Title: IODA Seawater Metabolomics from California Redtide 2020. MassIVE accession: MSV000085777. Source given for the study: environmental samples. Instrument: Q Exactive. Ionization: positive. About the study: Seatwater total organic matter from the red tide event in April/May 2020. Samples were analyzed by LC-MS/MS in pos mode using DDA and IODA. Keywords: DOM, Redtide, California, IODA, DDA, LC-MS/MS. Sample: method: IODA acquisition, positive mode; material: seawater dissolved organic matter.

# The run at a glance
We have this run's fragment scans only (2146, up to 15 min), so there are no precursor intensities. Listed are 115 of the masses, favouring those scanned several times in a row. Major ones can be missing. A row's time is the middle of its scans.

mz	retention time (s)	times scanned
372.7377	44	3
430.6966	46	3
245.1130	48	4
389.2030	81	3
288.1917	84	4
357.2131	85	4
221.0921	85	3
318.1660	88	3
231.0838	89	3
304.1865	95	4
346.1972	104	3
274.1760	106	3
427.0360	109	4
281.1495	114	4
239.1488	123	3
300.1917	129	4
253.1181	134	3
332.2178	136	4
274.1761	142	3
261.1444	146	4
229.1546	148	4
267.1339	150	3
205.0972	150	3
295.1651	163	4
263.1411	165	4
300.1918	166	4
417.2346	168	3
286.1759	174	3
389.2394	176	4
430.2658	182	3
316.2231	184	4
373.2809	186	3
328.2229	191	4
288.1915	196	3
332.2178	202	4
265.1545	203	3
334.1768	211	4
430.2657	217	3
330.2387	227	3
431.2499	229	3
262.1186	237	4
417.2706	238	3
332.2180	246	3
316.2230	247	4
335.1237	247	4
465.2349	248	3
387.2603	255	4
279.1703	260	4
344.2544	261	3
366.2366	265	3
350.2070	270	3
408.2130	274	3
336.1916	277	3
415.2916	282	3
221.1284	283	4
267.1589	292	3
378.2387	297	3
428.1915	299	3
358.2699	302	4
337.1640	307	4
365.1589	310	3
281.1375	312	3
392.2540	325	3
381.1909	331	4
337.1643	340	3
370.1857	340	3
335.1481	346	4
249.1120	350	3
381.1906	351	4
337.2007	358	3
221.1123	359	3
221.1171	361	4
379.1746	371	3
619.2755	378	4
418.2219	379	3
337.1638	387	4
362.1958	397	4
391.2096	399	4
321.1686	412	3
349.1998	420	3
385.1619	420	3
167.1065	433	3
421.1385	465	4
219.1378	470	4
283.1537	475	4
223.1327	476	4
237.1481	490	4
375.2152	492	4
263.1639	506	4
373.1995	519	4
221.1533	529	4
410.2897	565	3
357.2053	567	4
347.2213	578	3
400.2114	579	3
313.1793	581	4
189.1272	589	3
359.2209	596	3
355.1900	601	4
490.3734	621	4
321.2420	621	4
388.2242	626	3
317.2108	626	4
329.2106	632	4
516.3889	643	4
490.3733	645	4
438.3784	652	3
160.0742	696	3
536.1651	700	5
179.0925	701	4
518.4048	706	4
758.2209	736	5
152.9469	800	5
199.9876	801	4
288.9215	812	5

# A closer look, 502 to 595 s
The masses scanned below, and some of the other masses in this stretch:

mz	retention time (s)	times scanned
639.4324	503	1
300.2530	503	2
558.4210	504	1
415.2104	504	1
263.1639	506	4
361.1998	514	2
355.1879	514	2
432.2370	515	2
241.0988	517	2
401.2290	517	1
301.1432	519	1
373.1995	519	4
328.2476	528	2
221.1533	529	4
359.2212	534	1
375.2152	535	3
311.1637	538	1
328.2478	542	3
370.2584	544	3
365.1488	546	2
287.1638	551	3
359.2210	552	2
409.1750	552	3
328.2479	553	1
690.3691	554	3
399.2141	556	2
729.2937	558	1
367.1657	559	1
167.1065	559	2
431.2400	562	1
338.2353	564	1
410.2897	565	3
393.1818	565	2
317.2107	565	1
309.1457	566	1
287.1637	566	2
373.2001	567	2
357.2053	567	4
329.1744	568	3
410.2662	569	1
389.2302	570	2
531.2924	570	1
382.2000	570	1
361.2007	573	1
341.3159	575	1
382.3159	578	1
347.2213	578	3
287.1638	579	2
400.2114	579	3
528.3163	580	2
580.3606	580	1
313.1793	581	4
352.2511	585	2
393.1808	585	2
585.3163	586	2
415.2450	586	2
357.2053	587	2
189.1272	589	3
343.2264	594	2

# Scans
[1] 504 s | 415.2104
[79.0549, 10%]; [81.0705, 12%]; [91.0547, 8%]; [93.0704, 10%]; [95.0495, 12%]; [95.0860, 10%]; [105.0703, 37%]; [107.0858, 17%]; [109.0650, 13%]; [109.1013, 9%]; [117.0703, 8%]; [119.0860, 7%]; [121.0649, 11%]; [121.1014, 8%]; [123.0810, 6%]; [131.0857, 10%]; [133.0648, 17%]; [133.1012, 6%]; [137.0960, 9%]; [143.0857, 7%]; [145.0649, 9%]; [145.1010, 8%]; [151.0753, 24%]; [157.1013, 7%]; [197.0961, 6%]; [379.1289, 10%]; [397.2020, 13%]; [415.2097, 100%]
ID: [M+H]+ of C24H30O6; probably Eplerenone, COC(=O)C1CC2=CC(=O)CCC2(C)C23OC2CC2(C)C(CCC24CCC(=O)O4)C13 or a near isomer. (p = 0.80).
Possible structures for C24H30O6 [M+H]+ (probability): Eplerenone, COC(=O)C1CC2=CC(=O)CCC2(C)C23OC2CC2(C)C(CCC24CCC(=O)O4)C13: 44%; C=C1CC2C3CCC4=CC(=O)CCC4(C)C3C(=O)CC2(C)C1(O)C(=O)COC(C)=O: 4%; none of these: 52%
Peak formulas, by exact mass: 79.0549 C6H7+; 81.0705 C6H9+; 91.0547 C7H7+; 93.0704 C7H9+; 95.0495 C6H7O+; 95.0860 C7H11+; 105.0703 C8H9+; 107.0858 C8H11+; 109.0650 C7H9O+; 109.1013 C8H13+; 117.0703 C9H9+; 119.0860 C9H11+; 121.0649 C8H9O+; 121.1014 C9H13+; 123.0810 C8H11O+; 131.0857 C10H11+; 133.0648 C9H9O+; 133.1012 C10H13+; 137.0960 C9H13O+; 143.0857 C11H11+; 145.0649 C10H9O+; 145.1010 C11H13+; 151.0753 C9H11O2+; 157.1013 C12H13+; 197.0961 C14H13O+; 397.2020 C24H29O5+; 415.2097 precursor

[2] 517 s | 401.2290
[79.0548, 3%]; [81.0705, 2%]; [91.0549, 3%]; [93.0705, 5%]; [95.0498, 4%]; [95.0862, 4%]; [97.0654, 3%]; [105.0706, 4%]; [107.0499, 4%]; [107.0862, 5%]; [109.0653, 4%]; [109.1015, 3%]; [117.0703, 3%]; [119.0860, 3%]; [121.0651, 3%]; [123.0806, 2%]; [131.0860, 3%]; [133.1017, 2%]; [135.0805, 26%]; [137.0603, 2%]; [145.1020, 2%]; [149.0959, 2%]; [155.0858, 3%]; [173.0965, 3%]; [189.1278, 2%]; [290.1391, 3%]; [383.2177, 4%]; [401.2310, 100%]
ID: Ion C22H34NaO5+, likely [M+Na]+ of C22H34O5; structure open. (p = 0.94).
Peak formulas, by exact mass: 79.0548 C6H7+; 81.0705 C6H9+; 91.0549 C7H7+; 93.0705 C7H9+; 95.0498 C6H7O+; 95.0862 C7H11+; 97.0654 C6H9O+; 105.0706 C8H9+; 107.0499 C7H7O+; 107.0862 C8H11+; 109.0653 C7H9O+; 109.1015 C8H13+; 117.0703 C9H9+; 119.0860 C9H11+; 121.0651 C8H9O+; 123.0806 C8H11O+; 131.0860 C10H11+; 133.1017 C10H13+; 135.0805 C9H11O+; 137.0603 C8H9O2+; 145.1020 C11H13+; 149.0959 C10H13O+; 155.0858 C12H11+; 173.0965 C12H13O+; 189.1278 C13H17O+; 401.2310 precursor

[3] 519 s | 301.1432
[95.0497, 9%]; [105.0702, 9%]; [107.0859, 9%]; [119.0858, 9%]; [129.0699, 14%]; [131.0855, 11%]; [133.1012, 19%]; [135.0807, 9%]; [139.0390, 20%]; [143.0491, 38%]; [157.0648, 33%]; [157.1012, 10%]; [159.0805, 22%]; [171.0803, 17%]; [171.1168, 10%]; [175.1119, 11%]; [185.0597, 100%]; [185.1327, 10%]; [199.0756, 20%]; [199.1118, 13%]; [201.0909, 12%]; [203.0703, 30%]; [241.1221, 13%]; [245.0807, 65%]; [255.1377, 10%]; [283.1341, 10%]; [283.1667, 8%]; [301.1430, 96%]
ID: Composition C18H21O4+; not identified further. (p = 0.98).
Peak formulas, by exact mass: 95.0497 C6H7O+; 105.0702 C8H9+; 107.0859 C8H11+; 119.0858 C9H11+; 129.0699 C10H9+; 131.0855 C10H11+; 133.1012 C10H13+; 135.0807 C9H11O+; 139.0390 C7H7O3+; 143.0491 C10H7O+; 157.0648 C11H9O+; 157.1012 C12H13+; 159.0805 C11H11O+; 171.0803 C12H11O+; 171.1168 C13H15+; 175.1119 C12H15O+; 185.0597 C12H9O2+; 185.1327 C14H17+; 199.0756 C13H11O2+; 199.1118 C14H15O+; 201.0909 C13H13O2+; 203.0703 C12H11O3+; 241.1221 C16H17O2+; 245.0807 C14H13O4+; 255.1377 C17H19O2+; 283.1341 C18H19O3+; 301.1430 precursor

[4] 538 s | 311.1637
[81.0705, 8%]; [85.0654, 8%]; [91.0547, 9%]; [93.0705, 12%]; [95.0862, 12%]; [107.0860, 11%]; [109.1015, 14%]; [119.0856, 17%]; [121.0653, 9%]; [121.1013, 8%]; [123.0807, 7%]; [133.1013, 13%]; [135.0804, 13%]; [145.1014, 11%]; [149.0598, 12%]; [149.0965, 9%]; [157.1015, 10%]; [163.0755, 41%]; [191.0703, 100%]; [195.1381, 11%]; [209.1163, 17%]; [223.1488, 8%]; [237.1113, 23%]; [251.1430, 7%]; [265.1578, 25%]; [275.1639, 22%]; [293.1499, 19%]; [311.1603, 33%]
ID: Composition C20H23O3+; not identified further. (p = 0.99).
Peak formulas, by exact mass: 81.0705 C6H9+; 85.0654 C5H9O+; 91.0547 C7H7+; 93.0705 C7H9+; 95.0862 C7H11+; 107.0860 C8H11+; 109.1015 C8H13+; 119.0856 C9H11+; 121.0653 C8H9O+; 121.1013 C9H13+; 123.0807 C8H11O+; 133.1013 C10H13+; 135.0804 C9H11O+; 145.1014 C11H13+; 149.0598 C9H9O2+; 149.0965 C10H13O+; 157.1015 C12H13+; 163.0755 C10H11O2+; 191.0703 C11H11O3+; 195.1381 C12H19O2+; 223.1488 C17H19+; 251.1430 C18H19O+

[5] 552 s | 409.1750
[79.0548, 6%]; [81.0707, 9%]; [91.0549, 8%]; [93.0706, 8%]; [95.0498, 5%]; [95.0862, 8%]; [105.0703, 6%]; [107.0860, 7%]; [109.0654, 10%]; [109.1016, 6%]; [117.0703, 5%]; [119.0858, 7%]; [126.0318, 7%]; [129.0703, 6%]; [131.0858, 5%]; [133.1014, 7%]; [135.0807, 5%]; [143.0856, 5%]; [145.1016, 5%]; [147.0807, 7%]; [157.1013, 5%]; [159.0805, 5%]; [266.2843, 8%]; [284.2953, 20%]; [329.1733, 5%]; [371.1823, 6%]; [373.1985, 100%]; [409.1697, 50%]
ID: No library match. No confident formula. Mass differences fit HCl to 373.1985. By mass alone: 145.1016 C11H13+, 135.0807 C9H11O+, 133.1014 C10H13+, 131.0858 C10H11+, 129.0703 C10H9+, 119.0858 C9H11+, 117.0703 C9H9+, 109.1016 C8H13+, 109.0654 C7H9O+, 107.0860 C8H11+, 105.0703 C8H9+, 95.0862 C7H11+, 93.0706 C7H9+, 91.0549 C7H7+, 79.0548 C6H7+.

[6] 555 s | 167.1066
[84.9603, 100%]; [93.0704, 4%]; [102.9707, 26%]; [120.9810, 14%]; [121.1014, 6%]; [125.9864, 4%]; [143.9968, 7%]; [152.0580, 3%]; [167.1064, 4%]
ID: Ion formula probably C10H15O2+. Some main peaks are unassigned, so the spectrum may be mixed.

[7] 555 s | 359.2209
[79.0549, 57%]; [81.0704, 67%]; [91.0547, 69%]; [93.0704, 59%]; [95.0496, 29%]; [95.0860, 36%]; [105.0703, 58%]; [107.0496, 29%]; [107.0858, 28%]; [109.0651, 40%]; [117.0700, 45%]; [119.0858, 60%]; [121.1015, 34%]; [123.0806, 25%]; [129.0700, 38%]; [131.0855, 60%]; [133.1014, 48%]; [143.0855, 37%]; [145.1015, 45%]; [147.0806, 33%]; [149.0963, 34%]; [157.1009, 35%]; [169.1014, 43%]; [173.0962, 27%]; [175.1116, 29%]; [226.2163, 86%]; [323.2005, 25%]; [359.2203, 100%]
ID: Ion C22H31O4+, likely [M+H]+ of C22H30O4; structure open. (p = 0.95).
Possible structures for C22H30O4 [M+H]+ (probability): Canrenoic acid, CC12CCC(=O)C=C1C=CC1C2CCC2(C)C1CCC2(O)CCC(=O)O: 24%; 13-epi-13-J4-NeuroP, CCC1C(=O)C=CC1C=CC(O)CC=CCC=CCC=CCCC(=O)O: 4%; none of these: 72%
Peak formulas, by exact mass: 79.0549 C6H7+; 81.0704 C6H9+; 91.0547 C7H7+; 93.0704 C7H9+; 95.0496 C6H7O+; 95.0860 C7H11+; 105.0703 C8H9+; 107.0496 C7H7O+; 107.0858 C8H11+; 109.0651 C7H9O+; 117.0700 C9H9+; 119.0858 C9H11+; 121.1015 C9H13+; 123.0806 C8H11O+; 129.0700 C10H9+; 131.0855 C10H11+; 133.1014 C10H13+; 143.0855 C11H11+; 145.1015 C11H13+; 147.0806 C10H11O+; 149.0963 C10H13O+; 157.1009 C12H13+; 169.1014 C13H13+; 173.0962 C12H13O+; 175.1116 C12H15O+; 323.2005 C22H27O2+; 359.2203 precursor

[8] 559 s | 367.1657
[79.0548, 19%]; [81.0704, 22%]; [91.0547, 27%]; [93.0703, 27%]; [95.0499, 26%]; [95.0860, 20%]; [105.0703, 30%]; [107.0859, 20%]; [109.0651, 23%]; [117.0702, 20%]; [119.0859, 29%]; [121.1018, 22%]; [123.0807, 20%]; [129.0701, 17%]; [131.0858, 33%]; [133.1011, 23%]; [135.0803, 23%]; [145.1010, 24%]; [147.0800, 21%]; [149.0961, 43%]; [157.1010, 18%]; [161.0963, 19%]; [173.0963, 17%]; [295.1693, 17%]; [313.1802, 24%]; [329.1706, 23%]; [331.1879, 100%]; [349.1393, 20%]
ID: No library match. No confident formula. By mass alone: 157.1010 C12H13+, 149.0961 C10H13O+, 145.1010 C11H13+, 135.0803 C9H11O+, 133.1011 C10H13+, 131.0858 C10H11+, 129.0701 C10H9+, 123.0807 C8H11O+, 121.1018 C9H13+, 119.0859 C9H11+, 117.0702 C9H9+, 109.0651 C7H9O+, 107.0859 C8H11+, 105.0703 C8H9+, 95.0860 C7H11+, 95.0499 C6H7O+, 93.0703 C7H9+, 91.0547 C7H7+, 81.0704 C6H9+, 79.0548 C6H7+.

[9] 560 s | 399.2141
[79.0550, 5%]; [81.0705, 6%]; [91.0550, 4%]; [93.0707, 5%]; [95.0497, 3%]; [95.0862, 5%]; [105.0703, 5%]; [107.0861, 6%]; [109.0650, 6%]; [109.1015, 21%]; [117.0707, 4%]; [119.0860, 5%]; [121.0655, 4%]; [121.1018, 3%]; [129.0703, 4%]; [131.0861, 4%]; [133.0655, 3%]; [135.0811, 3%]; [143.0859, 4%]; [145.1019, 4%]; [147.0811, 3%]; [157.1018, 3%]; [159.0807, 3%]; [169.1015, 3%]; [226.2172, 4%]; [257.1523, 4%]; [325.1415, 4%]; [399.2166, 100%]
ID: Ion formula probably C22H32NaO5+. (p = 0.65).
Peak formulas, by exact mass: 79.0550 C6H7+; 81.0705 C6H9+; 91.0550 C7H7+; 93.0707 C7H9+; 95.0497 C6H7O+; 95.0862 C7H11+; 105.0703 C8H9+; 107.0861 C8H11+; 109.0650 C7H9O+; 109.1015 C8H13+; 117.0707 C9H9+; 119.0860 C9H11+; 121.0655 C8H9O+; 121.1018 C9H13+; 129.0703 C10H9+; 131.0861 C10H11+; 133.0655 C9H9O+; 135.0811 C9H11O+; 143.0859 C11H11+; 145.1019 C11H13+; 147.0811 C10H11O+; 157.1018 C12H13+; 159.0807 C11H11O+; 169.1015 C13H13+; 257.1523 C15H22NaO2+; 325.1415 C18H22NaO4+; 399.2166 precursor

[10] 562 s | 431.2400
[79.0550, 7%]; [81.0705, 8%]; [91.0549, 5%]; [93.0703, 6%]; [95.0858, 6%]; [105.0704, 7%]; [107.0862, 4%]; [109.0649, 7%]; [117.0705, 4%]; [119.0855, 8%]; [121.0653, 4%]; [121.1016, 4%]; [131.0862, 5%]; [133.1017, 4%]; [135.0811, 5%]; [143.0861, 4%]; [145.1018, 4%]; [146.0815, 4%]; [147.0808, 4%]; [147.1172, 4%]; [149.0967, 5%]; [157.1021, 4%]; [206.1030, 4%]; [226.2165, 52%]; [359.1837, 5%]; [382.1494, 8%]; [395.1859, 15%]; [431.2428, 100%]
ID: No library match. No confident formula. By mass alone: 149.0967 C10H13O+, 147.1172 C11H15+, 146.0815 C6H12NO3+, 145.1018 C11H13+, 143.0861 C11H11+, 135.0811 C9H11O+, 133.1017 C10H13+, 131.0862 C10H11+, 121.1016 C9H13+, 121.0653 C8H9O+, 119.0855 C9H11+, 117.0705 C9H9+, 109.0649 C7H9O+, 107.0862 C8H11+, 105.0704 C8H9+, 95.0858 C7H11+, 93.0703 C7H9+, 91.0549 C7H7+, 81.0705 C6H9+.

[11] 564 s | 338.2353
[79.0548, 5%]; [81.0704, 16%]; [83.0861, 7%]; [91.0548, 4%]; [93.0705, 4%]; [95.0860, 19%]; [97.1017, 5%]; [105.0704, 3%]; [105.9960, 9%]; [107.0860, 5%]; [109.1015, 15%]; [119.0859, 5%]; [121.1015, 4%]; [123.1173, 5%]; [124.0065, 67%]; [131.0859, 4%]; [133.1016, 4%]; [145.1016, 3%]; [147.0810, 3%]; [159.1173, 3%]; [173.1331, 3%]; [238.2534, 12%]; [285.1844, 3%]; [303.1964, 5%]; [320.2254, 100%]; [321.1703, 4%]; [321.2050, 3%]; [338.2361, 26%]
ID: Ion C16H36NO4S+, likely [M+H]+ of C16H35NO4S; structure open. (p = 0.96). Likely class: Organic sulfonic acids and derivatives.
Possible structures for C16H35NO4S [M+H]+ (probability): CCCCCCCCCCCCCC(O)C(N)CS(=O)(=O)O (in silico): 12%; none of these: 88%
Peak formulas, by exact mass: 79.0548 C6H7+; 81.0704 C6H9+; 83.0861 C6H11+; 91.0548 C7H7+; 93.0705 C7H9+; 95.0860 C7H11+; 97.1017 C7H13+; 105.9960 C2H4NO2S+; 107.0860 C8H11+; 109.1015 C8H13+; 119.0859 C9H11+; 123.1173 C9H15+; 124.0065 C2H6NO3S+; 133.1016 C10H13+; 238.2534 C16H32N+; 320.2254 C16H34NO3S+; 338.2361 precursor

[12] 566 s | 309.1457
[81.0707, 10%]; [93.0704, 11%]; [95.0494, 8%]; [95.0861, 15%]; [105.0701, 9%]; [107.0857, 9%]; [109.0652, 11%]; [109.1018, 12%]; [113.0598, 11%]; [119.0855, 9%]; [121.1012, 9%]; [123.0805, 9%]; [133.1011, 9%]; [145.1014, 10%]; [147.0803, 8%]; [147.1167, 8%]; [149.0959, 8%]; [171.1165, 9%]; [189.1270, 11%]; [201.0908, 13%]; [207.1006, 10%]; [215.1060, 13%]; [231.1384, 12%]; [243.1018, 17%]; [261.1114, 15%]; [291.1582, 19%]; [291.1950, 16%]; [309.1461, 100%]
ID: Composition C18H22NaO3+; not identified further. This ion alone may not settle the call. (p = 0.94).
Peak formulas, by exact mass: 81.0707 C6H9+; 93.0704 C7H9+; 95.0494 C6H7O+; 95.0861 C7H11+; 105.0701 C8H9+; 107.0857 C8H11+; 109.0652 C7H9O+; 109.1018 C8H13+; 113.0598 C6H9O2+; 119.0855 C9H11+; 121.1012 C9H13+; 123.0805 C8H11O+; 133.1011 C10H13+; 145.1014 C11H13+; 147.0803 C10H11O+; 147.1167 C11H15+; 149.0959 C10H13O+; 171.1165 C13H15+; 189.1270 C13H17O+; 201.0908 C13H13O2+; 215.1060 C14H15O2+; 231.1384 C15H19O2+; 243.1018 C15H15O3+; 309.1461 precursor

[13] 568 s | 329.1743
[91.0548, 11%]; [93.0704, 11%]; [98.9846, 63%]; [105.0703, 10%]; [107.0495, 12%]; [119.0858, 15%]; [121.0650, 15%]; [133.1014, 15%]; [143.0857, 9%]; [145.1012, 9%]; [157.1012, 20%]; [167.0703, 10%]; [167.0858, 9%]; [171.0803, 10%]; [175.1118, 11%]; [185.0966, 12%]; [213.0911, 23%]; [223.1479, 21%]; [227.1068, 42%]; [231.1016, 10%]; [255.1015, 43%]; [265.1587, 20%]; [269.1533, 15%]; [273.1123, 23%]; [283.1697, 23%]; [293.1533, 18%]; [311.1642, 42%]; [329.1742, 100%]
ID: Composition C20H25O4+; not identified further. (p = 1.00).
Peak formulas, by exact mass: 91.0548 C7H7+; 93.0704 C7H9+; 105.0703 C8H9+; 107.0495 C7H7O+; 119.0858 C9H11+; 121.0650 C8H9O+; 133.1014 C10H13+; 143.0857 C11H11+; 145.1012 C11H13+; 157.1012 C12H13+; 167.0703 C9H11O3+; 167.0858 C13H11+; 171.0803 C12H11O+; 175.1118 C12H15O+; 185.0966 C13H13O+; 213.0911 C14H13O2+; 223.1479 C17H19+; 227.1068 C15H15O2+; 231.1016 C14H15O3+; 255.1015 C16H15O3+; 265.1587 C19H21O+; 269.1533 C18H21O2+; 273.1123 C16H17O4+; 283.1697 C19H23O2+; 293.1533 C20H21O2+; 311.1642 C20H23O3+; 329.1742 precursor

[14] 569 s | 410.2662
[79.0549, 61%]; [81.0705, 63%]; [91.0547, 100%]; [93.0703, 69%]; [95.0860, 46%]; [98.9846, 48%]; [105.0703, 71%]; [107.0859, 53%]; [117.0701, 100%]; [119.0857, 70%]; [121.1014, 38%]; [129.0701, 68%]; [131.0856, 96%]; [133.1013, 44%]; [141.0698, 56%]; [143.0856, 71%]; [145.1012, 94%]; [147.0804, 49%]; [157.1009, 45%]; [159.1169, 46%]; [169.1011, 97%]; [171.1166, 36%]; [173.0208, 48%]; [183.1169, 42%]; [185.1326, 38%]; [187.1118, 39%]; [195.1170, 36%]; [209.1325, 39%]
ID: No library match. Tentative formulas, best first: C19H41NO6P+ 0.70. If right, neutral C19H40NO6P, [M+H]+. If C19H41NO6P+: assigned ions: 209.1325 C16H17+, 195.1170 C15H15+, 187.1118 C13H15O+, 185.1326 C14H17+, 183.1169 C14H15+, 173.0208 C3H10O6P+, 171.1166 C13H15+, 169.1011 C13H13+, 159.1169 C12H15+, 157.1009 C12H13+, 147.0804 C10H11O+, 145.1012 C11H13+, 143.0856 C11H11+, 141.0698 C11H9+, 133.1013 C10H13+, 131.0856 C10H11+, 129.0701 C10H9+, 121.1014 C9H13+, 119.0857 C9H11+, 117.0701 C9H9+, 107.0859 C8H11+, 105.0703 C8H9+, 98.9846 H4O4P+, 95.0860 C7H11+, 93.0703 C7H9+, 91.0547 C7H7+, 81.0705 C6H9+, 79.0549 C6H7+.

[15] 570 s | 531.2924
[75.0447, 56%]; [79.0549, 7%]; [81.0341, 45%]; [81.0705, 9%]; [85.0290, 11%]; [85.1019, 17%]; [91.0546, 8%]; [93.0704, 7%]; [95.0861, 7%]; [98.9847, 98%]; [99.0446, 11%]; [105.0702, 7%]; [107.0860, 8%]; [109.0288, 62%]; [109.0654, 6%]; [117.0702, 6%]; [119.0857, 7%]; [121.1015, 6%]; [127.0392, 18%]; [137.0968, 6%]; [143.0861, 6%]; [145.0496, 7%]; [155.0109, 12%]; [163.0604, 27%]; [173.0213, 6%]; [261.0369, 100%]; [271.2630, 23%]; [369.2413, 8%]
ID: Tentatively the lipid LPI O-14:0 (C23H47O11P, [M+H]+). (p = 0.66).
Peak formulas, by exact mass: 75.0447 C3H7O2+; 79.0549 C6H7+; 81.0341 C5H5O+; 81.0705 C6H9+; 85.0290 C4H5O2+; 85.1019 C6H13+; 91.0546 C7H7+; 93.0704 C7H9+; 95.0861 C7H11+; 98.9847 H4O4P+; 99.0446 C5H7O2+; 105.0702 C8H9+; 107.0860 C8H11+; 109.0288 C6H5O2+; 109.0654 C7H9O+; 117.0702 C9H9+; 119.0857 C9H11+; 121.1015 C9H13+; 127.0392 C6H7O3+; 137.0968 C9H13O+; 143.0861 C11H11+; 145.0496 C6H9O4+; 155.0109 C3H8O5P+; 163.0604 C6H11O5+; 173.0213 C3H10O6P+; 261.0369 C6H14O9P+; 271.2630 C17H35O2+; 369.2413 C17H38O6P+

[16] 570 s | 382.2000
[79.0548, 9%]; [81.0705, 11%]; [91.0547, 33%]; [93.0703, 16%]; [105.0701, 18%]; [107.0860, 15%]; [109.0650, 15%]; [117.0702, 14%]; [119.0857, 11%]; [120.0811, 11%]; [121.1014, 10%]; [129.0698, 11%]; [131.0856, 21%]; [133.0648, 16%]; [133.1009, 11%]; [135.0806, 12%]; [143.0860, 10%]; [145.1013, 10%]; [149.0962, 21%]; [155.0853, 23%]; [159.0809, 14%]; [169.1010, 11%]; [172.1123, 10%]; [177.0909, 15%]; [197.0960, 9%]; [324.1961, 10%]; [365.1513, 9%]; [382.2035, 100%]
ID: Ion formula probably C23H28NO4+. This ion alone may not settle the call. (p = 0.80).
Peak formulas, by exact mass: 79.0548 C6H7+; 81.0705 C6H9+; 91.0547 C7H7+; 93.0703 C7H9+; 105.0701 C8H9+; 107.0860 C8H11+; 109.0650 C7H9O+; 117.0702 C9H9+; 119.0857 C9H11+; 120.0811 C8H10N+; 121.1014 C9H13+; 129.0698 C10H9+; 131.0856 C10H11+; 133.0648 C9H9O+; 133.1009 C10H13+; 135.0806 C9H11O+; 143.0860 C11H11+; 145.1013 C11H13+; 149.0962 C10H13O+; 155.0853 C12H11+; 159.0809 C11H11O+; 169.1010 C13H13+; 172.1123 C12H14N+; 177.0909 C11H13O2+; 197.0960 C14H13O+; 324.1961 C21H26NO2+; 382.2035 precursor

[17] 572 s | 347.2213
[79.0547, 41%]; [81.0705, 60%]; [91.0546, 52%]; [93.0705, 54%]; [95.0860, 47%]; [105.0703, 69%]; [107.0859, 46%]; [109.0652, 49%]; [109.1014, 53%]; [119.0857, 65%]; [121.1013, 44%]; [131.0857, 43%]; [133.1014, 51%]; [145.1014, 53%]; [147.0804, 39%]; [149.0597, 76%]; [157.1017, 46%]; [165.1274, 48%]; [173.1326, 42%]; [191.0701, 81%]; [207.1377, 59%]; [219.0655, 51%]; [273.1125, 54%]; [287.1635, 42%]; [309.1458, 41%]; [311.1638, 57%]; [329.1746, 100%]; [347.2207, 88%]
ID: Ion C21H31O4+, likely [M+H]+ of C21H30O4; structure open. (p = 0.87).
Peak formulas, by exact mass: 79.0547 C6H7+; 81.0705 C6H9+; 91.0546 C7H7+; 93.0705 C7H9+; 95.0860 C7H11+; 105.0703 C8H9+; 107.0859 C8H11+; 109.0652 C7H9O+; 109.1014 C8H13+; 119.0857 C9H11+; 121.1013 C9H13+; 131.0857 C10H11+; 133.1014 C10H13+; 145.1014 C11H13+; 147.0804 C10H11O+; 149.0597 C9H9O2+; 157.1017 C12H13+; 165.1274 C11H17O+; 173.1326 C13H17+; 191.0701 C11H11O3+; 207.1377 C13H19O2+; 219.0655 C12H11O4+; 287.1635 C18H23O3+; 347.2207 precursor

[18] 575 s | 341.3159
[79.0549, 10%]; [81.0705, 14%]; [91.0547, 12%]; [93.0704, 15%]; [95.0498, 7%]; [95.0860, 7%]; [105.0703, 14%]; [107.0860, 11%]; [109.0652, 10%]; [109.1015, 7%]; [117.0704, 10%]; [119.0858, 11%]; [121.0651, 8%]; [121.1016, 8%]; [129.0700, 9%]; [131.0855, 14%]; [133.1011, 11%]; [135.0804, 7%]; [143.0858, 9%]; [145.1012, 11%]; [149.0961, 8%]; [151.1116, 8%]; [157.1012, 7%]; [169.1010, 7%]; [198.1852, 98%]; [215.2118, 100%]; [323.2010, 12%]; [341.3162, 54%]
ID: Ion C20H41N2O2+, likely [M+H]+ of C20H40N2O2; structure open. (p = 0.90).
Possible structures for C20H40N2O2 [M+H]+ (probability): N-[4-(octanoylamino)butyl]octanamide, CCCCCCCC(=O)NCCCCNC(=O)CCCCCCC: 17%; none of these: 83%
Peak formulas, by exact mass: 79.0549 C6H7+; 81.0705 C6H9+; 91.0547 C7H7+; 93.0704 C7H9+; 95.0498 C6H7O+; 95.0860 C7H11+; 105.0703 C8H9+; 107.0860 C8H11+; 109.0652 C7H9O+; 109.1015 C8H13+; 117.0704 C9H9+; 119.0858 C9H11+; 121.0651 C8H9O+; 121.1016 C9H13+; 129.0700 C10H9+; 131.0855 C10H11+; 133.1011 C10H13+; 135.0804 C9H11O+; 143.0858 C11H11+; 145.1012 C11H13+; 149.0961 C10H13O+; 151.1116 C10H15O+; 157.1012 C12H13+; 198.1852 C12H24NO+; 215.2118 C12H27N2O+; 341.3162 precursor

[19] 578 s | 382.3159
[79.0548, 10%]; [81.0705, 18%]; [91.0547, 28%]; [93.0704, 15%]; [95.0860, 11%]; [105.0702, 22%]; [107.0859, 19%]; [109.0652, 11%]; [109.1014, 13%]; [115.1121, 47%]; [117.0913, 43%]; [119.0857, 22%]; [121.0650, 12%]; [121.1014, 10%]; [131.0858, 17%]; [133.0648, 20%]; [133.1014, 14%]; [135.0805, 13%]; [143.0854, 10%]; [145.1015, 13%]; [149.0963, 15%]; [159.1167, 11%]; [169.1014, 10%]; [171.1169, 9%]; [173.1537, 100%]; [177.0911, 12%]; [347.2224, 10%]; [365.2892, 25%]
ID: Ion C19H44NO6+, likely [M+NH4]+ of C19H40O6; structure open. (p = 0.94).
Possible structures for C19H40O6 [M+NH4]+ (probability): 5,8,11,14-tetramethyl-4,7,10,13,16-pentaoxaicosan-2-ol, CCCCOCC(C)OCC(C)OCC(C)OCC(C)OCC(C)O: 7%; CCCCOC(C)COC(C)COC(C)COC(C)COC(C)CO: 4%; none of these: 89%
Peak formulas, by exact mass: 79.0548 C6H7+; 81.0705 C6H9+; 91.0547 C7H7+; 93.0704 C7H9+; 95.0860 C7H11+; 105.0702 C8H9+; 107.0859 C8H11+; 109.0652 C7H9O+; 109.1014 C8H13+; 115.1121 C7H15O+; 117.0913 C6H13O2+; 119.0857 C9H11+; 121.0650 C8H9O+; 121.1014 C9H13+; 131.0858 C10H11+; 133.0648 C9H9O+; 133.1014 C10H13+; 135.0805 C9H11O+; 143.0854 C11H11+; 145.1015 C11H13+; 149.0963 C10H13O+; 159.1167 C12H15+; 171.1169 C13H15+; 173.1537 C10H21O2+; 365.2892 C19H41O6+

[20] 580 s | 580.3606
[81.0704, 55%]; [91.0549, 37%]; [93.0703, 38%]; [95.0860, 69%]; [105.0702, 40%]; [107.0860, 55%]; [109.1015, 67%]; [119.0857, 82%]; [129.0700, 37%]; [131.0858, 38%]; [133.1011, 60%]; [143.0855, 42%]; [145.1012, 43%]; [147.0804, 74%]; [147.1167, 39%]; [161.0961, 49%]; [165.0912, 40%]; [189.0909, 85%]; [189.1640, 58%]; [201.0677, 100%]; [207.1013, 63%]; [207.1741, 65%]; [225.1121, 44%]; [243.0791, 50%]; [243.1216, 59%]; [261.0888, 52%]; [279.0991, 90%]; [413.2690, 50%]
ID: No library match. Tentative formulas, best first: C28H55NO9P+ 0.64. If right, neutral C28H54NO9P, [M+H]+. If C28H55NO9P+: assigned ions: 413.2690 C26H37O4+, 279.0991 C11H20O6P+, 261.0888 C11H18O5P+, 243.0791 C11H16O4P+, 225.1121 C12H17O4+, 207.1741 C14H23O+, 207.1013 C12H15O3+, 201.0677 C9H14O3P+, 189.1640 C14H21+, 189.0909 C12H13O2+, 165.0912 C10H13O2+, 161.0961 C11H13O+, 147.1167 C11H15+, 147.0804 C10H11O+, 145.1012 C11H13+, 143.0855 C11H11+, 133.1011 C10H13+, 131.0858 C10H11+, 129.0700 C10H9+, 119.0857 C9H11+, 109.1015 C8H13+, 107.0860 C8H11+, 105.0702 C8H9+, 95.0860 C7H11+, 93.0703 C7H9+, 91.0549 C7H7+, 81.0704 C6H9+.

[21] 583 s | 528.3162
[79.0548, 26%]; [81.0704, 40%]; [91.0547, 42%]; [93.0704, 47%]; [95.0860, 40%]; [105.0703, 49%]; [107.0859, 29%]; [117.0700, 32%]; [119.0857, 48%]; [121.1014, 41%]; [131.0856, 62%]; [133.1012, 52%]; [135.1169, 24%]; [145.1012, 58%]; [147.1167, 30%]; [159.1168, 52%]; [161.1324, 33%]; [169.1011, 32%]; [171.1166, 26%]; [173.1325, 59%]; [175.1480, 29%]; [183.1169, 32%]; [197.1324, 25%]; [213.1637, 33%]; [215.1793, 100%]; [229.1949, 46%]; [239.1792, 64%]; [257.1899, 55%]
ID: Ion formula probably C27H46NO9+. (p = 0.60).
Peak formulas, by exact mass: 79.0548 C6H7+; 81.0704 C6H9+; 91.0547 C7H7+; 93.0704 C7H9+; 95.0860 C7H11+; 105.0703 C8H9+; 107.0859 C8H11+; 117.0700 C9H9+; 119.0857 C9H11+; 121.1014 C9H13+; 131.0856 C10H11+; 133.1012 C10H13+; 135.1169 C10H15+; 145.1012 C11H13+; 147.1167 C11H15+; 159.1168 C12H15+; 161.1324 C12H17+; 169.1011 C13H13+; 171.1166 C13H15+; 173.1325 C13H17+; 175.1480 C13H19+; 183.1169 C14H15+; 197.1324 C15H17+; 213.1637 C16H21+; 215.1793 C16H23+; 229.1949 C17H25+; 239.1792 C18H23+; 257.1899 C18H25O+

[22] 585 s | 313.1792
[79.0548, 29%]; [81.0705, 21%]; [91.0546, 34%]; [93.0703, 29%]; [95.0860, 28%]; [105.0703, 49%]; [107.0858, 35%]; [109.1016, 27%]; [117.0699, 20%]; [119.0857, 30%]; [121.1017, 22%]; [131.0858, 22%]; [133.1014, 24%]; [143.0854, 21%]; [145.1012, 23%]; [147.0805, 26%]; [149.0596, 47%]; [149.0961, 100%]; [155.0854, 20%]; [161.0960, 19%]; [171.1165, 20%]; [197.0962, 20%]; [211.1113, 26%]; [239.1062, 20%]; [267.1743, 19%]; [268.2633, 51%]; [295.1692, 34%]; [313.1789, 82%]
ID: Composition C20H25O3+; not identified further. (p = 1.00).
Peak formulas, by exact mass: 79.0548 C6H7+; 81.0705 C6H9+; 91.0546 C7H7+; 93.0703 C7H9+; 95.0860 C7H11+; 105.0703 C8H9+; 107.0858 C8H11+; 109.1016 C8H13+; 117.0699 C9H9+; 119.0857 C9H11+; 121.1017 C9H13+; 131.0858 C10H11+; 133.1014 C10H13+; 143.0854 C11H11+; 145.1012 C11H13+; 147.0805 C10H11O+; 149.0596 C9H9O2+; 149.0961 C10H13O+; 155.0854 C12H11+; 161.0960 C11H13O+; 171.1165 C13H15+; 197.0962 C14H13O+; 211.1113 C15H15O+; 239.1062 C16H15O2+; 267.1743 C19H23O+; 295.1692 C20H23O2+; 313.1789 precursor

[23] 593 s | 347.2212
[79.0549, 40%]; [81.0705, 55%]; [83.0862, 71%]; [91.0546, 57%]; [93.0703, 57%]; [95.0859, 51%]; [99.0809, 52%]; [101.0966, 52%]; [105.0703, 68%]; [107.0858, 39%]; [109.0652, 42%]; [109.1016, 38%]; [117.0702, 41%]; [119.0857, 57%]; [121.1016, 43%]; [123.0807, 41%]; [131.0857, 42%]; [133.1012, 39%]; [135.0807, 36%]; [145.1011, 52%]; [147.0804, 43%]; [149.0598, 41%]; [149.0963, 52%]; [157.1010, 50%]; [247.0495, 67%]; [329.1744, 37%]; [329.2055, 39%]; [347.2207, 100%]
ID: Ion C21H31O4+, likely [M+H]+ of C21H30O4; structure open. (p = 0.83).
Peak formulas, by exact mass: 79.0549 C6H7+; 81.0705 C6H9+; 83.0862 C6H11+; 91.0546 C7H7+; 93.0703 C7H9+; 95.0859 C7H11+; 99.0809 C6H11O+; 101.0966 C6H13O+; 105.0703 C8H9+; 107.0858 C8H11+; 109.0652 C7H9O+; 109.1016 C8H13+; 117.0702 C9H9+; 119.0857 C9H11+; 121.1016 C9H13+; 123.0807 C8H11O+; 131.0857 C10H11+; 133.1012 C10H13+; 135.0807 C9H11O+; 145.1011 C11H13+; 147.0804 C10H11O+; 149.0598 C9H9O2+; 149.0963 C10H13O+; 157.1010 C12H13+; 347.2207 precursor

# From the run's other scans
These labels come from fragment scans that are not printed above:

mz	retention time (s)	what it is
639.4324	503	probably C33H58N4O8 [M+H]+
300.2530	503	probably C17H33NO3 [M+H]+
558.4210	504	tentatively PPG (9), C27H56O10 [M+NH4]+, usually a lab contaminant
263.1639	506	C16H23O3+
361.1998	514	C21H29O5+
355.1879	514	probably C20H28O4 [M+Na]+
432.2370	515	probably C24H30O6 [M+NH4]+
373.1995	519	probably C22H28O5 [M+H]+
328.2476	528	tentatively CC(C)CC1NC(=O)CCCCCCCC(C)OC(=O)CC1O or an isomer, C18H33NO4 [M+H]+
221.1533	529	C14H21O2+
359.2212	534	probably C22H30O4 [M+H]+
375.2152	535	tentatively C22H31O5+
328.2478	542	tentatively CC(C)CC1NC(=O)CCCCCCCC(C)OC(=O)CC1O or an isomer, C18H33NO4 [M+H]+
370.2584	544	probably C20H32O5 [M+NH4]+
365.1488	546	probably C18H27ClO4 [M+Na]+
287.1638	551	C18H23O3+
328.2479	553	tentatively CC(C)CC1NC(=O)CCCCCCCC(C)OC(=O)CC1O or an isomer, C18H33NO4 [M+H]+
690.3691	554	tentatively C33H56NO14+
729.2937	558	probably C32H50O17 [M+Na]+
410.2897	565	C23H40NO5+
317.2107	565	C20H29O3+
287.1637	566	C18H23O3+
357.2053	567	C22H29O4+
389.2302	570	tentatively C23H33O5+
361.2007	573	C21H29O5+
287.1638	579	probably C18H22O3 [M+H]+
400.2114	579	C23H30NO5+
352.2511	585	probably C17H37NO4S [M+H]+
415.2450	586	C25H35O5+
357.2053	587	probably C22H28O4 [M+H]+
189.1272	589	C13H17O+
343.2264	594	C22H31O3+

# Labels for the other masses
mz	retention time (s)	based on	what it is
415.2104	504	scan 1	likely Eplerenone or an isomer, C24H30O6 [M+H]+
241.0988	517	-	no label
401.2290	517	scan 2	probably C22H34O5 [M+Na]+
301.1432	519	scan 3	C18H21O4+
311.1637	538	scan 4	C20H23O3+
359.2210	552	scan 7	probably C22H30O4 [M+H]+
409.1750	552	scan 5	no label
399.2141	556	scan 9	tentatively C22H32NaO5+
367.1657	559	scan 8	no label
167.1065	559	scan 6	tentatively C10H15O2+ (the spectrum may be mixed)
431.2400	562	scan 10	no label
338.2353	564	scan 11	probably C16H35NO4S [M+H]+
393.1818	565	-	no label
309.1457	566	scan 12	probably C18H22NaO3+
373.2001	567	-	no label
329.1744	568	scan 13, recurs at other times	C20H25O4+ (perhaps background, or a peak's tail)
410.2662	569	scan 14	no label
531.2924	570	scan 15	tentatively LPI O-14:0, C23H47O11P [M+H]+
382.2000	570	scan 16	tentatively C23H28NO4+
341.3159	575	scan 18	probably C20H40N2O2 [M+H]+
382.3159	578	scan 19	probably C19H40O6 [M+NH4]+
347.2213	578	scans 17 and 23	probably C21H30O4 [M+H]+
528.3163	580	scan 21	tentatively C27H46NO9+
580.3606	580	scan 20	no label
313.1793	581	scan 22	C20H25O3+
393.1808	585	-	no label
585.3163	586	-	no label